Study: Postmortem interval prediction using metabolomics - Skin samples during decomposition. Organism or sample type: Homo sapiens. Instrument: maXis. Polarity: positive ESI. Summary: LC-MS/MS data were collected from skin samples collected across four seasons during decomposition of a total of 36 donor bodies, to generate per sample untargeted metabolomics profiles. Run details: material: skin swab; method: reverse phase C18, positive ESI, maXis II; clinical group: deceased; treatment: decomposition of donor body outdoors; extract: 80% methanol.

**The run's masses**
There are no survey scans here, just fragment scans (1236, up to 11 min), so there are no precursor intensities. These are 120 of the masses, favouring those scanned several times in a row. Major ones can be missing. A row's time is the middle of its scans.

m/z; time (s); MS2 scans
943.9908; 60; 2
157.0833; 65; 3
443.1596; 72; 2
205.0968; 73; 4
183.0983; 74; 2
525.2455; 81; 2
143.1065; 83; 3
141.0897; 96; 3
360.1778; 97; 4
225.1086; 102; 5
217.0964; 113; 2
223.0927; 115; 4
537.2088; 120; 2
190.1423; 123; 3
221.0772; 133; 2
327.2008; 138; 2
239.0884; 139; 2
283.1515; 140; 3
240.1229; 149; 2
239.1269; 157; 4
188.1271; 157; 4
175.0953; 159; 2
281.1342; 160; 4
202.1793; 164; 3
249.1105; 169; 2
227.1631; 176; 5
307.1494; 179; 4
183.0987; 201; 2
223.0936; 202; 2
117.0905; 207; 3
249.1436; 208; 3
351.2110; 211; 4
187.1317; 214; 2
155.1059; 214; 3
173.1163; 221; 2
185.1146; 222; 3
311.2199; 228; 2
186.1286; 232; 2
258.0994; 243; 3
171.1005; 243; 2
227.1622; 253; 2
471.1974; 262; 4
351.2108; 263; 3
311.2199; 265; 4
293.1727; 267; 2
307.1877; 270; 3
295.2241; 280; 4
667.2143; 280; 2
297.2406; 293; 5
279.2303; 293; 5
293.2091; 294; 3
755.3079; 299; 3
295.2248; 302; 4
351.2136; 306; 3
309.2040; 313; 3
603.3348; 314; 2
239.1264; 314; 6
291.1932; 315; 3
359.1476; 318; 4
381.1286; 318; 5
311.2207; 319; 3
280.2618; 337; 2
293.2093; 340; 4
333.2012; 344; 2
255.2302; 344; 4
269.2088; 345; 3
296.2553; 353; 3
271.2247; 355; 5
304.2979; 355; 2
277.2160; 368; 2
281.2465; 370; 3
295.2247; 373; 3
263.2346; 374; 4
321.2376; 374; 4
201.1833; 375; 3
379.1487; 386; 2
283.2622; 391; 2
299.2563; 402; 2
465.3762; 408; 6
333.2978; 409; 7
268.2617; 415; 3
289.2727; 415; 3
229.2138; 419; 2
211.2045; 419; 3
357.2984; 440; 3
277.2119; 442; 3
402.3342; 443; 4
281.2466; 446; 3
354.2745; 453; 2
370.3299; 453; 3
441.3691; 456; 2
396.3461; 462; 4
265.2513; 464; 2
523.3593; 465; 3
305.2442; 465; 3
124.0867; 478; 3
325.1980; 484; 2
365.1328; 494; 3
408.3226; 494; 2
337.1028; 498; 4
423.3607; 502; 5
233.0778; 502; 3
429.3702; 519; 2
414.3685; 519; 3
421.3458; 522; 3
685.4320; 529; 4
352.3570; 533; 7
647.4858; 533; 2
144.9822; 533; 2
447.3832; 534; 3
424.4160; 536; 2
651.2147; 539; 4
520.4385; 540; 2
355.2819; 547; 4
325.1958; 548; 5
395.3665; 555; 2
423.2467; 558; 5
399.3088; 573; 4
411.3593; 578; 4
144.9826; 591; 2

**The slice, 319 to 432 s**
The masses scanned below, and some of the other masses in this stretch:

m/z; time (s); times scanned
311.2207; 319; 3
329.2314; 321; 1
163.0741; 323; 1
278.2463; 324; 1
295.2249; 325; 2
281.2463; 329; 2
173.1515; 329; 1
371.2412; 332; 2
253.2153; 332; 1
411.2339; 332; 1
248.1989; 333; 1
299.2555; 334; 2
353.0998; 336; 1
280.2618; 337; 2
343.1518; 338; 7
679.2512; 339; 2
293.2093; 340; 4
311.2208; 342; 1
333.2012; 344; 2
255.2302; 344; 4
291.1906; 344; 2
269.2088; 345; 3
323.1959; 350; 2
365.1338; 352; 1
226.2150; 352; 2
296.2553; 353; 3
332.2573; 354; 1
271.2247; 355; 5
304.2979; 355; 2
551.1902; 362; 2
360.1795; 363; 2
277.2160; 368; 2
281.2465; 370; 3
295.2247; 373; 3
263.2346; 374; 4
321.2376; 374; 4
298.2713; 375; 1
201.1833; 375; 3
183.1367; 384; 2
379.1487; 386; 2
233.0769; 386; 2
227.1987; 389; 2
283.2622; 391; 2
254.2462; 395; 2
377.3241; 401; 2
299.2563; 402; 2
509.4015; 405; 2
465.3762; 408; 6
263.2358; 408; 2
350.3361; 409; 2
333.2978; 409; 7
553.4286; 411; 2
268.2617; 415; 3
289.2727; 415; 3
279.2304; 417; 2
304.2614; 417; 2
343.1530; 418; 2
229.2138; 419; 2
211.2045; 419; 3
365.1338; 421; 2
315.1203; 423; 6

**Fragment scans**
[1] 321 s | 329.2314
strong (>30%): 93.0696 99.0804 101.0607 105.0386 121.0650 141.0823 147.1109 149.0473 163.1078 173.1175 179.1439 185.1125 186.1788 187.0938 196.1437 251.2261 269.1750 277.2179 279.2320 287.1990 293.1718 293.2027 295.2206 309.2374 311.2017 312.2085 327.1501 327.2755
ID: Ion formula probably C18H33O5+. This scan alone may not settle the call. Much of the strong signal is not assigned to this ion.

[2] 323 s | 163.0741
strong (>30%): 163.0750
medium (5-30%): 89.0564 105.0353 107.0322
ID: The ion is C10H11O2+. This scan alone may not settle the call.
Assigned peaks: 163.0750 = C10H11O2+ (precursor); 105.0353 = C7H5O+ (C3H6O lost)
Possible structures (probability): Allyl benzoate, C=CCOC(=O)c1ccccc1 as [M+H]+ 0.22; Benzoylacetone, CC(=O)CC(=O)c1ccccc1 as [M+H]+ 0.11; 3-hydroxypropyl benzoate, O=C(OCCCO)c1ccccc1 as [M+H-H2O]+ 0.10; cyclopropyl benzoate, O=C(OC1CC1)c1ccccc1 as [M+H]+ 0.03; none of these 0.54

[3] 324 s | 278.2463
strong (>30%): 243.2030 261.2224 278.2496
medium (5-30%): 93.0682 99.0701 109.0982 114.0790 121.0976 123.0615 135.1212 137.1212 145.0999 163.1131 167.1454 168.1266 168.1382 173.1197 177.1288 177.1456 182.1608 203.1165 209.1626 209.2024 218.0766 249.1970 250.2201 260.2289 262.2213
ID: Ion formula probably C18H32NO+.

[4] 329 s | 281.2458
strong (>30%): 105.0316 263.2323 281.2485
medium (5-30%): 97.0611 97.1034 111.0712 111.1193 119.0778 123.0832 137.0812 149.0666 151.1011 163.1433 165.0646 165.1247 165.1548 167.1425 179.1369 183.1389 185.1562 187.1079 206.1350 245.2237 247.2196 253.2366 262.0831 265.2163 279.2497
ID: The ion is C18H33O2+. This scan alone may not settle the call. Much of the strong signal is not assigned to this ion.

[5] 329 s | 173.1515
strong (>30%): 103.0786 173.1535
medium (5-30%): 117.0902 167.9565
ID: The ion is C10H21O2+. This scan alone may not settle the call.

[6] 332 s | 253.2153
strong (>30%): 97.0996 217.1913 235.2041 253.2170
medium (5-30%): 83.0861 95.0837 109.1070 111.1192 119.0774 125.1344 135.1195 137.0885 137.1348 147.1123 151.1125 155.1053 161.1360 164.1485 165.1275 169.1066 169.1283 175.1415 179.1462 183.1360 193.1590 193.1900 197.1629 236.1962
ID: The ion is C16H29O2+. This scan alone may not settle the call.
Assigned peaks: 253.2170 = C16H29O2+ (precursor); 235.2041 = C16H27O+ (H2O lost); 193.1590 = C13H21O+ (C3H8O lost); 165.1275 = C11H17O+ (C5H12O lost); 155.1053 = C9H15O2+ (C7H14 lost); 151.1125 = C10H15O+; 97.0996 = C7H13+; 83.0861 = C6H11+

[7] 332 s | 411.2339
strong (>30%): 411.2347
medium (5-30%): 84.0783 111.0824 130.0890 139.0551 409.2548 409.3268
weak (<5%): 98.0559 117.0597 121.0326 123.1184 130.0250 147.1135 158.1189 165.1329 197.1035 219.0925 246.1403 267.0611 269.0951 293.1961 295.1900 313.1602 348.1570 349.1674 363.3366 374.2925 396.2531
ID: The ion is C20H36NaO7+. Another ion of the same compound would help confirm this.

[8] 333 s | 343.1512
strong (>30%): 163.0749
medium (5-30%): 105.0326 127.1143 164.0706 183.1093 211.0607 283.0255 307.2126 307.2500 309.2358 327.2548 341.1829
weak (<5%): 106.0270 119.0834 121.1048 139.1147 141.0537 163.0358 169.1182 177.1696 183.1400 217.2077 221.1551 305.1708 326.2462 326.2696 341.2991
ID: Tentatively Di(propylene glycol) dibenzoate, CC(COCC(C)OC(=O)c1ccccc1)OC(=O)c1ccccc1 (C20H22O5, [M+H]+).
Assigned peaks: 211.0607 = C10H11O5+; 163.0749 = C10H11O2+; 141.0537 = C7H9O3+; 105.0326 = C7H5O+
Possible structures for C20H22O5 [M+H]+ (probability): Di(propylene glycol) dibenzoate, CC(COCC(C)OC(=O)c1ccccc1)OC(=O)c1ccccc1 0.54; 2-(2-benzoyloxypropoxy)propyl benzoate, CC(COC(=O)c1ccccc1)OCC(C)OC(=O)c1ccccc1 0.06; 3-(3-benzoyloxypropoxy)propyl benzoate, O=C(OCCCOCCCOC(=O)c1ccccc1)c1ccccc1 0.05; none of these 0.35

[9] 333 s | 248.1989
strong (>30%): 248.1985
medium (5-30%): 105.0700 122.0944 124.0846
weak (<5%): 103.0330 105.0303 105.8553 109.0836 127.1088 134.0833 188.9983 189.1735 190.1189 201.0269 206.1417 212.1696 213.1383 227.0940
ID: The ion is C16H26NO+. This scan alone may not settle the call.

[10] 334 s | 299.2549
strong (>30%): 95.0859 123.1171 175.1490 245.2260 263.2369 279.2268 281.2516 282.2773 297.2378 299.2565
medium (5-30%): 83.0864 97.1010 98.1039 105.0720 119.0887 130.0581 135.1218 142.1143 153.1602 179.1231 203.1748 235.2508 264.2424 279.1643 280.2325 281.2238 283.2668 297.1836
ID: The ion is C18H35O3+. This scan alone may not settle the call. Much of the strong signal is not assigned to this ion.

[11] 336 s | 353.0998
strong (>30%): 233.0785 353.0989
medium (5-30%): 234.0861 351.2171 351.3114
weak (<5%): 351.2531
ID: Ion C18H18NaO6+, likely [M+Na]+ of C18H18O6; structure open.
Possible structures for C18H18O6 [M+Na]+ (probability): O=C(OCCOCCOC(=O)c1ccccc1O)c1ccccc1 (in silico) 0.22; none of these 0.78

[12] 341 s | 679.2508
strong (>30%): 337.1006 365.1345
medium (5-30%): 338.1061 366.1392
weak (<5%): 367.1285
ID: Tentatively 2-(2-benzoyloxyethoxy)ethyl 4-methylbenzoate, Cc1ccc(C(=O)OCCOCCOC(=O)c2ccccc2)cc1 (C19H20O5, [2M+Na]+). Likely class: Benzene and substituted derivatives. Another ion of the same compound would help confirm this.
Assigned peaks: 367.1285 = C23H20NaO3+

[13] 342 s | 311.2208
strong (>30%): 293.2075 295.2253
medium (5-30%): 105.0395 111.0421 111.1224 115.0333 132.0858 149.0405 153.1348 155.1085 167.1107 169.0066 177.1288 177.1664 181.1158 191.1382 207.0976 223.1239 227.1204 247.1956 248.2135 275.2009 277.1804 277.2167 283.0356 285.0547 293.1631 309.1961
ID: The ion is C18H31O4+. This scan alone may not settle the call.

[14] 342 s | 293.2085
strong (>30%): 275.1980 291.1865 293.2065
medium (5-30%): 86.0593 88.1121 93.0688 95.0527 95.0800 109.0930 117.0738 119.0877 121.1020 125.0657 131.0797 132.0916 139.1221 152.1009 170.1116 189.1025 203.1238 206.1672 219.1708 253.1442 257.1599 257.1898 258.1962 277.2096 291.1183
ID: Neutral losses: H2O to 275.1980. Fragments with one fitting formula: 121.1020 C9H13+, 88.1121 C5H14N+, 86.0593 C4H8NO+.

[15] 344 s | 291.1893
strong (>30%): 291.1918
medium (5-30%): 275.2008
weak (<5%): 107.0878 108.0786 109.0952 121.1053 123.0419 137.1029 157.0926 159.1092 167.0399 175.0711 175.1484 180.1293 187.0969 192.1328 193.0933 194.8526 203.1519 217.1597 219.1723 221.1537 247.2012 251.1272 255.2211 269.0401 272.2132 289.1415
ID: Ion formula probably C16H28NaO3+. Another ion of the same compound would help confirm this.

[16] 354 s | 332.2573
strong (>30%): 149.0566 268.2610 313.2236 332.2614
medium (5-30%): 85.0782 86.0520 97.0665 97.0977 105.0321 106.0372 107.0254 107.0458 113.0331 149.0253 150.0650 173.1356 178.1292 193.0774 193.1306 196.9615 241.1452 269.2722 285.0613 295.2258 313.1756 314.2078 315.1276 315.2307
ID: Ion formula probably C21H34NO2+. Much of the strong signal is not assigned to this ion.

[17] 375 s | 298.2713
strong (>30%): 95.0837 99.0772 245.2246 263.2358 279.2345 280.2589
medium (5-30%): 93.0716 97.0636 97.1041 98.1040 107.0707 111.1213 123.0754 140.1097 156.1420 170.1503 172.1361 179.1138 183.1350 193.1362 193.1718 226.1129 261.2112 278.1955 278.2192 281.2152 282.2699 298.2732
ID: Ion formula probably C18H36NO2+. This scan alone may not settle the call. Much of the strong signal is not assigned to this ion.

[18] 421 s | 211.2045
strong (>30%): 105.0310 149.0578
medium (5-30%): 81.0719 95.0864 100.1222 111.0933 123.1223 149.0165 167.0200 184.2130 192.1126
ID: The ion is C14H27O+. This scan alone may not settle the call. Much of the strong signal is not assigned to this ion.

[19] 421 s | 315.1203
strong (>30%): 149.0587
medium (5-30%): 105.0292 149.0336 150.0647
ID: Ion C18H19O5+, likely [M+H]+ of C18H18O5; structure open. This scan alone may not settle the call.
Assigned peaks: 149.0587 = C9H9O2+
Possible structures for C18H18O5 [M+H]+ (probability): Diethylene glycol dibenzoate, O=C(OCCOCCOC(=O)c1ccccc1)c1ccccc1 0.27; none of these 0.73

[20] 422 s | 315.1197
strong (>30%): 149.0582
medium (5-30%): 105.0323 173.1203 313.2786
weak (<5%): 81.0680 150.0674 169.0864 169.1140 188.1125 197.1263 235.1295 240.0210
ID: Tentatively Diethylene glycol dibenzoate, O=C(OCCOCCOC(=O)c1ccccc1)c1ccccc1 (C18H18O5, [M+H]+). This scan alone may not settle the call.
Assigned peaks: 169.0864 = C9H13O3+; 149.0582 = C9H9O2+; 105.0323 = C7H5O+
Possible structures for C18H18O5 [M+H]+ (probability): Diethylene glycol dibenzoate, O=C(OCCOCCOC(=O)c1ccccc1)c1ccccc1 0.62; none of these 0.38

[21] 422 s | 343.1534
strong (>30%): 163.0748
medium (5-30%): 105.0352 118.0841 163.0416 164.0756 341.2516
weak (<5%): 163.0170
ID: Tentatively Di(propylene glycol) dibenzoate, CC(COCC(C)OC(=O)c1ccccc1)OC(=O)c1ccccc1 (C20H22O5, [M+H]+). This scan alone may not settle the call.
Assigned peaks: 163.0748 = C10H11O2+; 105.0352 = C7H5O+
Possible structures for C20H22O5 [M+H]+ (probability): Di(propylene glycol) dibenzoate, CC(COCC(C)OC(=O)c1ccccc1)OC(=O)c1ccccc1 0.57; 2-(2-benzoyloxypropoxy)propyl benzoate, CC(COC(=O)c1ccccc1)OCC(C)OC(=O)c1ccccc1 0.10; 3-(3-benzoyloxypropoxy)propyl benzoate, O=C(OCCCOCCCOC(=O)c1ccccc1)c1ccccc1 0.09; 2-(1-benzoyloxypropan-2-yloxy)propyl benzoate, CC(COC(=O)c1ccccc1)OC(C)COC(=O)c1ccccc1 0.08; none of these 0.16

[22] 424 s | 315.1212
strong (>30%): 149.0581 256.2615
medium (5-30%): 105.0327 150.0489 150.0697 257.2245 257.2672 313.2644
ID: [M+H]+ of C18H18O5, probably Diethylene glycol dibenzoate, O=C(OCCOCCOC(=O)c1ccccc1)c1ccccc1. This scan alone may not settle the call.
Assigned peaks: 149.0581 = C9H9O2+ (*CCOC(=O)c1ccccc1); 105.0327 = C7H5O+ benzoyl
Possible structures for C18H18O5 [M+H]+ (probability): Diethylene glycol dibenzoate, O=C(OCCOCCOC(=O)c1ccccc1)c1ccccc1 0.80; none of these 0.20

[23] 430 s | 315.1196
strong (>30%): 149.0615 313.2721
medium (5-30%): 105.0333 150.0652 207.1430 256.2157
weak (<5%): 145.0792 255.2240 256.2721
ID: Tentatively Diethylene glycol dibenzoate, O=C(OCCOCCOC(=O)c1ccccc1)c1ccccc1 (C18H18O5, [M+H]+). This scan alone may not settle the call.
Assigned peaks: 149.0615 = C9H9O2+; 105.0333 = C7H5O+
Possible structures for C18H18O5 [M+H]+ (probability): Diethylene glycol dibenzoate, O=C(OCCOCCOC(=O)c1ccccc1)c1ccccc1 0.62; none of these 0.38

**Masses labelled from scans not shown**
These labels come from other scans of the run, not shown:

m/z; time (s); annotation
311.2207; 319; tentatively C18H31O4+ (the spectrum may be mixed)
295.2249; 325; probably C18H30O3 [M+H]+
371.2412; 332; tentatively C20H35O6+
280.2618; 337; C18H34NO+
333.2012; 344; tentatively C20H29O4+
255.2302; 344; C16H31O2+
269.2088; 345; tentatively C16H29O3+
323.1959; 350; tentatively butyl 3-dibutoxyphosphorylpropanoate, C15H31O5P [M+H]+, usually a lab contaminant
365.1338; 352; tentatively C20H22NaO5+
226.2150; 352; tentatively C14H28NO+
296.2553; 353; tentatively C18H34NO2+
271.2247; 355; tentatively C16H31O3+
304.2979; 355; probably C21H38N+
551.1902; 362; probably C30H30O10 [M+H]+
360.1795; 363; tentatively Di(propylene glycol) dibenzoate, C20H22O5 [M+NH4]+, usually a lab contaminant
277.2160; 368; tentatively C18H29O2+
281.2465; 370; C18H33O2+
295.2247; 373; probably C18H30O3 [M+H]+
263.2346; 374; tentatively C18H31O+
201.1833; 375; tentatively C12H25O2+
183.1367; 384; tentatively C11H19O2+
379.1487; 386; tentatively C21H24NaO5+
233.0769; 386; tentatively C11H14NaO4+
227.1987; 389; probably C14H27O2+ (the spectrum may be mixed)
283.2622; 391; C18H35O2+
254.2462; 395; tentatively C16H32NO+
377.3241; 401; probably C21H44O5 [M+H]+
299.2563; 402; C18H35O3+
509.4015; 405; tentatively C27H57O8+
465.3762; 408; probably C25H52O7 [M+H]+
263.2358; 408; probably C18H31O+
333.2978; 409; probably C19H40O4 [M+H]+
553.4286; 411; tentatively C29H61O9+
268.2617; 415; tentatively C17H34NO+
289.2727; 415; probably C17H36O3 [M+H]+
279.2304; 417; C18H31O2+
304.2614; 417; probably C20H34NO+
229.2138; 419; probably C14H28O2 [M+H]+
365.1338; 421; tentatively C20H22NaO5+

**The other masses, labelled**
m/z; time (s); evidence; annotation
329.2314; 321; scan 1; tentatively C18H33O5+ (the spectrum may be mixed)
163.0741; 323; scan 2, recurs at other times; probably C10H11O2+ (perhaps background, or a peak's tail)
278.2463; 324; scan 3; tentatively C18H32NO+
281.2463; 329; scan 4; probably C18H33O2+ (the spectrum may be mixed)
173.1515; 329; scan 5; probably C10H21O2+
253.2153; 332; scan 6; probably C16H29O2+
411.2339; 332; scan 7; probably C20H36NaO7+
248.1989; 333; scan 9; probably C16H26NO+
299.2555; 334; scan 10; probably C18H35O3+ (the spectrum may be mixed)
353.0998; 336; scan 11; probably C18H18O6 [M+Na]+
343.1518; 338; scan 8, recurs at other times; tentatively Di(propylene glycol) dibenzoate, C20H22O5 [M+H]+, usually a lab contaminant (perhaps background, or a peak's tail)
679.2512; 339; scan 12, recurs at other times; tentatively 2-(2-benzoyloxyethoxy)ethyl 4-methylbenzoate, C19H20O5 [2M+Na]+, usually a lab contaminant (perhaps background, or a peak's tail)
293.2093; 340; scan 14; unknown
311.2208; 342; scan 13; probably C18H31O4+
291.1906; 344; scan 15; tentatively C16H28NaO3+
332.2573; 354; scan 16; tentatively C21H34NO2+ (the spectrum may be mixed)
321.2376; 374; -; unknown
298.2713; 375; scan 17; tentatively C18H36NO2+ (the spectrum may be mixed)
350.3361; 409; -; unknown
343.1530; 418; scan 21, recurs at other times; tentatively Di(propylene glycol) dibenzoate, C20H22O5 [M+H]+, usually a lab contaminant (perhaps background, or a peak's tail)
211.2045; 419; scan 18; probably C14H27O+ (the spectrum may be mixed)
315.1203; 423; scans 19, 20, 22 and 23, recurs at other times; likely Diethylene glycol dibenzoate, C18H18O5 [M+H]+, usually a lab contaminant (perhaps background, or a peak's tail)